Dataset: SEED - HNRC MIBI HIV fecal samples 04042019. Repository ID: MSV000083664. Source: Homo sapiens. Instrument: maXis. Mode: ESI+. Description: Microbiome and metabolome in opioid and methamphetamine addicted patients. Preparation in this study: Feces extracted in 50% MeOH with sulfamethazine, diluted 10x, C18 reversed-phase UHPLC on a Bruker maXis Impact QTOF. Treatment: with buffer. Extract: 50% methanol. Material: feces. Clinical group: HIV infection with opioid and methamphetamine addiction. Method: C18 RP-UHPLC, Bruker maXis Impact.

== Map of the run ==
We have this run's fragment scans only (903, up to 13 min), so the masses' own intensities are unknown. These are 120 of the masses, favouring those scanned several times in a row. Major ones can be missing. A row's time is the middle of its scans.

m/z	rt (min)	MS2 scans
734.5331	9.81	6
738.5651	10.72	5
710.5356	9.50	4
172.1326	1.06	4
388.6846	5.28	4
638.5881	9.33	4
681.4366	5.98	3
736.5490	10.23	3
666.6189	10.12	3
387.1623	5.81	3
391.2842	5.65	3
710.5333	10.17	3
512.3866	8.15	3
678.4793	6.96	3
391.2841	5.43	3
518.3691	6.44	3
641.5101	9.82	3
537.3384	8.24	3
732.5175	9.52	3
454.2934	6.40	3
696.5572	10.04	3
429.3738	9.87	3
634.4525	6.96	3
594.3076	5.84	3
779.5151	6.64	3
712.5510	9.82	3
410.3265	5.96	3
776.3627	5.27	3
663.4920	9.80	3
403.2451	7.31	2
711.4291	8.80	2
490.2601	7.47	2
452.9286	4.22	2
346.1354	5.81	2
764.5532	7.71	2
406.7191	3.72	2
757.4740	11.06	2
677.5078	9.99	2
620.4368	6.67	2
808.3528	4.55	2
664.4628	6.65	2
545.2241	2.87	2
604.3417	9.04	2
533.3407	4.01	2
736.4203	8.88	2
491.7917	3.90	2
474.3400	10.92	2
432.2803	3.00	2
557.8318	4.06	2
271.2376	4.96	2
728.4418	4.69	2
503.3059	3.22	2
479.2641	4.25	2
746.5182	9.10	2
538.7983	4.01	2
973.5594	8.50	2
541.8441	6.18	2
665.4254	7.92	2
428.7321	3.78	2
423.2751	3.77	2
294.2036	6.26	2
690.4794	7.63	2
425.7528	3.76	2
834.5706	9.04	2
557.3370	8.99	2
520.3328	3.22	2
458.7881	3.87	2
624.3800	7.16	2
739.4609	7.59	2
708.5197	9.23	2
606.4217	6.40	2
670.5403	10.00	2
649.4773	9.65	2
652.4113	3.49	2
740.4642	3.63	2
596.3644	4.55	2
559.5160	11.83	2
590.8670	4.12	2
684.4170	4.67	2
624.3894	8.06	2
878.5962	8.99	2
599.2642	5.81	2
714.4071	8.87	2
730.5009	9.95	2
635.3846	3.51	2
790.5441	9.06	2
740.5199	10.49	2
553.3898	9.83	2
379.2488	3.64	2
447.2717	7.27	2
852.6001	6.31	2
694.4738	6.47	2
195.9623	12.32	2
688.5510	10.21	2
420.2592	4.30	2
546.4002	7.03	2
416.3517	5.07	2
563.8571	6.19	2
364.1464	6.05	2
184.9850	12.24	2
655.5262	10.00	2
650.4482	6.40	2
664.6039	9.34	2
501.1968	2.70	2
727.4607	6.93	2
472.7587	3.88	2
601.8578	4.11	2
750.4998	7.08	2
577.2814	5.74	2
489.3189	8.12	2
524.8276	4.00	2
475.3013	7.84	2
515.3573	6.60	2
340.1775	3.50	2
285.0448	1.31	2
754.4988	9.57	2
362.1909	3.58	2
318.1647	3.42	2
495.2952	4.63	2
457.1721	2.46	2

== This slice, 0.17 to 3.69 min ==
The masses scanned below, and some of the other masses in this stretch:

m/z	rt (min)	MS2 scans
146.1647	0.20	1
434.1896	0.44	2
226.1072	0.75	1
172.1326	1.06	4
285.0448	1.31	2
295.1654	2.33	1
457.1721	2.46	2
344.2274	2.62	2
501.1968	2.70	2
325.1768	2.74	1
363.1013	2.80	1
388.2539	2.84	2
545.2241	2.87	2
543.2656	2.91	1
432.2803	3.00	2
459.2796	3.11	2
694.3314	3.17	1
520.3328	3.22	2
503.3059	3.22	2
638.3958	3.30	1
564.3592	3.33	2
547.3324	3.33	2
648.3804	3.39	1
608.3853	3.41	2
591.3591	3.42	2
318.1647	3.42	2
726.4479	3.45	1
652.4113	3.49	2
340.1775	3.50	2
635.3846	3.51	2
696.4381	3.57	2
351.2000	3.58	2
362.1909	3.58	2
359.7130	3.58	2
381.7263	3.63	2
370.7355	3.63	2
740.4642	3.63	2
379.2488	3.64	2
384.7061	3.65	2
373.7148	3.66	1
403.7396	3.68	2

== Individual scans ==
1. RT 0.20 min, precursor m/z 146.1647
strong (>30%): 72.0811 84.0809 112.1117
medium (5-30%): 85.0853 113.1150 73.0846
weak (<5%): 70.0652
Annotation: Level 2: spermidine | C7H19N3 | [M+H]+ | NCCCCNCCCN.
Peaks: 72.0811 C4H10N+ from *CCCCN

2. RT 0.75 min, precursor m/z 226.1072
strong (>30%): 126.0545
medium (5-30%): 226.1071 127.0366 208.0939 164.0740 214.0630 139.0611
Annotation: Best ion formula, uncertain: C11H16NO4+. The call may need more than this one scan. Confidence 0.84.
Peaks: 226.1071 C11H16NO4+ precursor; 126.0545 C6H8NO2+
Structure candidates for C11H15NO4 [M+H]+, most likely first: 5-(3-hydroxy-2-methyl-4-oxo-1-pyridinyl)pentanoic acid, Cc1c(O)c(=O)ccn1CCCCC(=O)O (16%); something else (84%)

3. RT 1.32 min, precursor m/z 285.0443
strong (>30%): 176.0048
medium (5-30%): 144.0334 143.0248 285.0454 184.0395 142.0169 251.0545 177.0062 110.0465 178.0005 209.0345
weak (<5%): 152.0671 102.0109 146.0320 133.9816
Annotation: [M+H]+ of C6H8N10S2; best candidate, uncertain: Nc1nc(N)nc(SSc2nc(N)nc(N)n2)n1. Confidence 0.60.
Structure candidates for C6H8N10S2 [M+H]+, most likely first: Nc1nc(N)nc(SSc2nc(N)nc(N)n2)n1 (60%); Nc1nc(N=CSSC=Nc2n[nH]c(N)n2)n[nH]1 (in silico) (4%); something else (36%)

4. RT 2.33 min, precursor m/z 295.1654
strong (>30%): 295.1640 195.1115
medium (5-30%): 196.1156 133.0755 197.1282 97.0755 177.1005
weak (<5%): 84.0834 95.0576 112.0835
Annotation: Ion formula C15H23N2O4+; adduct and structure open. A better scan would help confirm this. Confidence 0.97.
Peaks: 295.1640 C15H23N2O4+ precursor; 197.1282 C10H17N2O2+ (loss of C5H6O2); 195.1115 C10H15N2O2+; 133.0755 C8H9N2+; 97.0755 C5H9N2+

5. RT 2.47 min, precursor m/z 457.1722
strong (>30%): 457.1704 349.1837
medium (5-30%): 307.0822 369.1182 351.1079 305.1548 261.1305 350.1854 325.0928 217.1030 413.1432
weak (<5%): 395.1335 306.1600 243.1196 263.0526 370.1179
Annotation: Likely O=S(=O)(O)CCOCCOCCOCCOCCOCCOCCOCCO (C16H34O11S, [M+Na]+). Confidence 0.76.
Peaks: 457.1704 C16H34NaO11S+ precursor; 413.1432 C14H30NaO10S+ (loss of C2H4O); 395.1335 C14H28NaO9S+ (loss of C2H6O2); 369.1182 C12H26NaO9S+ (loss of C4H8O2); 351.1079 C12H24NaO8S+; 325.0928 C10H22NaO8S+; 307.0822 C10H20NaO7S+; 305.1548 C12H26NaO7+; 261.1305 C10H22NaO6+
Structure candidates for C16H34O11S [M+Na]+, most likely first: O=S(=O)(O)CCOCCOCCOCCOCCOCCOCCOCCO (76%); something else (24%)

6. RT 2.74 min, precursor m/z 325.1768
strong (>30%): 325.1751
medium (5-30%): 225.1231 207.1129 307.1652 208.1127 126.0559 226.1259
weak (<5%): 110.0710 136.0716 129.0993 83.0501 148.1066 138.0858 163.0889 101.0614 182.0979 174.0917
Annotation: Neutral losses: H2O to 307.1652. Fragments with one fitting formula: 110.0710 C5H8N3+. Often a marker: 110.0710 (histidine immonium); isomers are possible. Formula candidates: C16H25N2O5+, score 0.26.

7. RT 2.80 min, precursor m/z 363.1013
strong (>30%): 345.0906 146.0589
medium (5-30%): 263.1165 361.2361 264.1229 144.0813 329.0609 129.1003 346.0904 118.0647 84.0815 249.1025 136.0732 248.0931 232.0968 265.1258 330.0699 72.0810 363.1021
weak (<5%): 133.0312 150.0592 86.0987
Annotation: Neutral losses: H2O to 345.0906. Fragments with one fitting formula: 118.0647 C8H8N+, 72.0810 C4H10N+. Formula candidates: C17H19N2O5S+, score 0.16.

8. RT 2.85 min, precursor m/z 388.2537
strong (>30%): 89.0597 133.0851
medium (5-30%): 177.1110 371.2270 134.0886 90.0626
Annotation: Likely Octaethylene glycol, OCCOCCOCCOCCOCCOCCOCCOCCO (C16H34O9, [M+NH4]+). Confidence 0.88.
Peaks: 371.2270 C16H35O9+ (loss of NH3); 177.1110 C8H17O4+ from *CCOCCOCCOCCO; 133.0851 C6H13O3+ from *CCOCCOCCO; 89.0597 C4H9O2+ from *CCOCCO
Structure candidates for C16H34O9 [M+NH4]+, most likely first: Octaethylene glycol, OCCOCCOCCOCCOCCOCCOCCOCCO (88%); something else (12%)

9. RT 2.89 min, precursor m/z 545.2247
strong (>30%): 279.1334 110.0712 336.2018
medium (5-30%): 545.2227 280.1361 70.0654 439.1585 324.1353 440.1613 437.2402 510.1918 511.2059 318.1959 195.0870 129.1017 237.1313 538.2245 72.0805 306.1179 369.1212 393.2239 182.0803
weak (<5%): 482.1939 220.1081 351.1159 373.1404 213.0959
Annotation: Fragments with one fitting formula: 129.1017 C6H13N2O+, 72.0805 C4H10N+, 70.0654 C4H8N+. Often a marker: 70.0654 (proline immonium); isomers are possible.

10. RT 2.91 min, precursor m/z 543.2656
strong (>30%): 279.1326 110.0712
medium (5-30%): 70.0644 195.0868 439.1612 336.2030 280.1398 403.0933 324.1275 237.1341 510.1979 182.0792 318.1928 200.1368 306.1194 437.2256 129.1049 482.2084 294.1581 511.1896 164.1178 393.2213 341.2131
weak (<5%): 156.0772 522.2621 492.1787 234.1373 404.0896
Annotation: Fragments with one fitting formula: 164.1178 C9H14N3+, 70.0644 C4H8N+. Often a marker: 70.0644 (proline immonium); isomers are possible.

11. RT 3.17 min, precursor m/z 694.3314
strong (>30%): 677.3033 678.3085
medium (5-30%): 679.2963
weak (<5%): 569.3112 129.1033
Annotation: Best ion formula, uncertain: C26H57NNaO16S+. Another ion of the same compound would help confirm this. Confidence 0.64.
Peaks: 677.3033 C26H54NaO16S+ (loss of NH3); 569.3112 C24H50NaO13+

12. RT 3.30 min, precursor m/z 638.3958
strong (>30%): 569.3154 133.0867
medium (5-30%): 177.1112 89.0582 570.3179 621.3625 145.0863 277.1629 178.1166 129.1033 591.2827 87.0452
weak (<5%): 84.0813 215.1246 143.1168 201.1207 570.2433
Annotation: Best ion formula, uncertain: C27H60NO15+. A better scan would help confirm this. Much of the strong signal is not assigned to this ion.

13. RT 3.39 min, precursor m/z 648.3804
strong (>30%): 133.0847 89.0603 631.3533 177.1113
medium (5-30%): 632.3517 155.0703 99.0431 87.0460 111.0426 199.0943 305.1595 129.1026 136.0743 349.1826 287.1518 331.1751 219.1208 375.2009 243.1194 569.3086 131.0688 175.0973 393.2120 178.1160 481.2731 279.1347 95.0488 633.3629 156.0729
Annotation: C28H58NO15+; most likely C28H54O15 as [M+NH4]+. No structure assigned. Confidence 0.91.
Peaks: 631.3533 C28H55O15+ (loss of NH3); 349.1826 C26H23N+•; 331.1751 C16H27O7+; 305.1595 C14H25O7+; 287.1518 C17H21NO3+•; 177.1113 C8H17O4+; 155.0703 C8H11O3+; 133.0847 C6H13O3+; 99.0431 C5H7O2+; 95.0488 C6H7O+; 89.0603 C4H9O2+
Structure candidates for C28H54O15 [M+NH4]+, most likely first: OCCOCCOCCOCCOCCOCCOC1COC2C(OCCOCCOCCOCCOCCO)COC12 (in silico) (8%); O=C(O)CCCCC(=O)OCCOCCOCCOCCOCCOCCOCCOCCOCCOCCOCCO (5%); something else (87%)

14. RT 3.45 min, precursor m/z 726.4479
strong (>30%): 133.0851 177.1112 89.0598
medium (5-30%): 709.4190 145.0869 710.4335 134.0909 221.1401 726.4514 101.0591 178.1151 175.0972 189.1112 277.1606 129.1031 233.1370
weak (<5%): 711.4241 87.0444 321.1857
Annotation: C31H68NO17+; most likely C31H64O17 as [M+NH4]+. No structure assigned. Confidence 0.79.
Peaks: 726.4514 C31H68NO17+ precursor; 709.4190 C31H65O17+ (loss of NH3); 233.1370 C11H21O5+; 221.1401 C13H19NO2+•; 189.1112 C9H17O4+; 177.1112 C8H17O4+; 133.0851 C6H13O3+; 101.0591 C5H9O2+; 89.0598 C4H9O2+; 87.0444 C4H7O2+
Structure candidates for C31H64O17 [M+NH4]+, most likely first: OCCOCCOCCOCCOCCOCCOCCOCC(O)COCCOCCOCCOCCOCCOCCOCCO (in silico) (10%); something else (90%)

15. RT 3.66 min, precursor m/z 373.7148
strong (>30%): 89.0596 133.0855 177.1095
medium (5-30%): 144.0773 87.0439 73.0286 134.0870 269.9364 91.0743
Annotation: Fragments with one fitting formula: 133.0855 C6H13O3+, 89.0596 C4H9O2+, 87.0439 C4H7O2+, 73.0286 C3H5O2+. Often a marker: 133.0855 (polyethylene glycol unit), 89.0596 (polyethylene glycol unit); isomers are possible.

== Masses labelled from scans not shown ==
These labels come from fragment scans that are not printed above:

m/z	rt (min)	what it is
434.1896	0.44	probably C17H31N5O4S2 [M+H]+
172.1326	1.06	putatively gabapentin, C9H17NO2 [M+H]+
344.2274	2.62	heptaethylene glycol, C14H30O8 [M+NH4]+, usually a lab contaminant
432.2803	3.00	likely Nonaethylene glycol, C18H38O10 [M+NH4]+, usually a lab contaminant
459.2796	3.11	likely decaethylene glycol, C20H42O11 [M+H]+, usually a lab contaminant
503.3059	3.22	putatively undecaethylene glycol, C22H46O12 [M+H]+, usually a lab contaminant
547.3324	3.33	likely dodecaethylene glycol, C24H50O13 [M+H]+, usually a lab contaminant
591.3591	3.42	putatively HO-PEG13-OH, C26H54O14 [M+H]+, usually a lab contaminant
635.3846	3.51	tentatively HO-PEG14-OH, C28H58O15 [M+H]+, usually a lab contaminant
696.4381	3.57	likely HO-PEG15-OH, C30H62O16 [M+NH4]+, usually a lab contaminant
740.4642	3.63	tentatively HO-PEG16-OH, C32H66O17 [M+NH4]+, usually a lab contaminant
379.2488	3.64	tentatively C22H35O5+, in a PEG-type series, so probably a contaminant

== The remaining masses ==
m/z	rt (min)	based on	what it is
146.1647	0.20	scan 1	putatively spermidine, C7H19N3 [M+H]+
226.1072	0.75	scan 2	tentatively C11H16NO4+
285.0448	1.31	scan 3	tentatively Nc1nc(N)nc(SSc2nc(N)nc(N)n2)n1, C6H8N10S2 [M+H]+
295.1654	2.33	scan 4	probably C15H23N2O4+
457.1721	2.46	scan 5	likely O=S(=O)(O)CCOCCOCCOCCOCCOCCOCCOCCO, C16H34O11S [M+Na]+, usually a lab contaminant
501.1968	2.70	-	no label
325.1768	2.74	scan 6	no label
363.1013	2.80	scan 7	no label
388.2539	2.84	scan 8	likely Octaethylene glycol, C16H34O9 [M+NH4]+, usually a lab contaminant
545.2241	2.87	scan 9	no label
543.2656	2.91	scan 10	no label
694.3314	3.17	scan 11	tentatively C26H57NNaO16S+
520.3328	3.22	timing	probably [M+NH4]+ of the molecule that gives 503.3059 (putatively undecaethylene glycol), usually a lab contaminant
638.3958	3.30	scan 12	tentatively C27H60NO15+ (the spectrum may be mixed)
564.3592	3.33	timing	probably [M+NH4]+ of the molecule that gives 547.3324 (likely dodecaethylene glycol), usually a lab contaminant
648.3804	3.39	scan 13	probably C28H54O15 [M+NH4]+
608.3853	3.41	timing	probably [M+NH4]+ of the molecule that gives 591.3591 (putatively HO-PEG13-OH), usually a lab contaminant
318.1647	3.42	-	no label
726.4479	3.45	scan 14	probably C31H64O17 [M+NH4]+
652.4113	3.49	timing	probably [M+NH4]+ of the molecule that gives 635.3846 (tentatively HO-PEG14-OH), usually a lab contaminant
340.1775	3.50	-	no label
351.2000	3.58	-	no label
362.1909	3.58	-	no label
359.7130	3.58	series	likely a PEG-type polymer or detergent, one of a series 44.026 Da apart in neutral mass
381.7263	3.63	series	likely a PEG-type polymer or detergent, one of a series 44.026 Da apart in neutral mass
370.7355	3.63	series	likely a PEG-type polymer or detergent, one of a series 44.026 Da apart in neutral mass
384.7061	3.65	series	likely a PEG-type polymer or detergent, one of a series 44.026 Da apart in neutral mass
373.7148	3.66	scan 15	no label
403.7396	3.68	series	likely a PEG-type polymer or detergent, one of a series 44.026 Da apart in neutral mass

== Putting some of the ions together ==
- At 3.22 min, 2 masses probably come from one molecule, putatively undecaethylene glycol (C22H46O12), usually a lab contaminant: 503.3059 [M+H]+ and 520.3328 [M+NH4]+.
- At 3.33 min, 2 masses probably come from one molecule, likely dodecaethylene glycol (C24H50O13), usually a lab contaminant: 547.3324 [M+H]+ and 564.3592 [M+NH4]+.
- At 3.42 min, 2 masses probably come from one molecule, putatively HO-PEG13-OH (C26H54O14), usually a lab contaminant: 591.3591 [M+H]+ and 608.3853 [M+NH4]+.
- At 3.51 min, 2 masses probably come from one molecule, tentatively HO-PEG14-OH (C28H58O15), usually a lab contaminant: 635.3846 [M+H]+ and 652.4113 [M+NH4]+.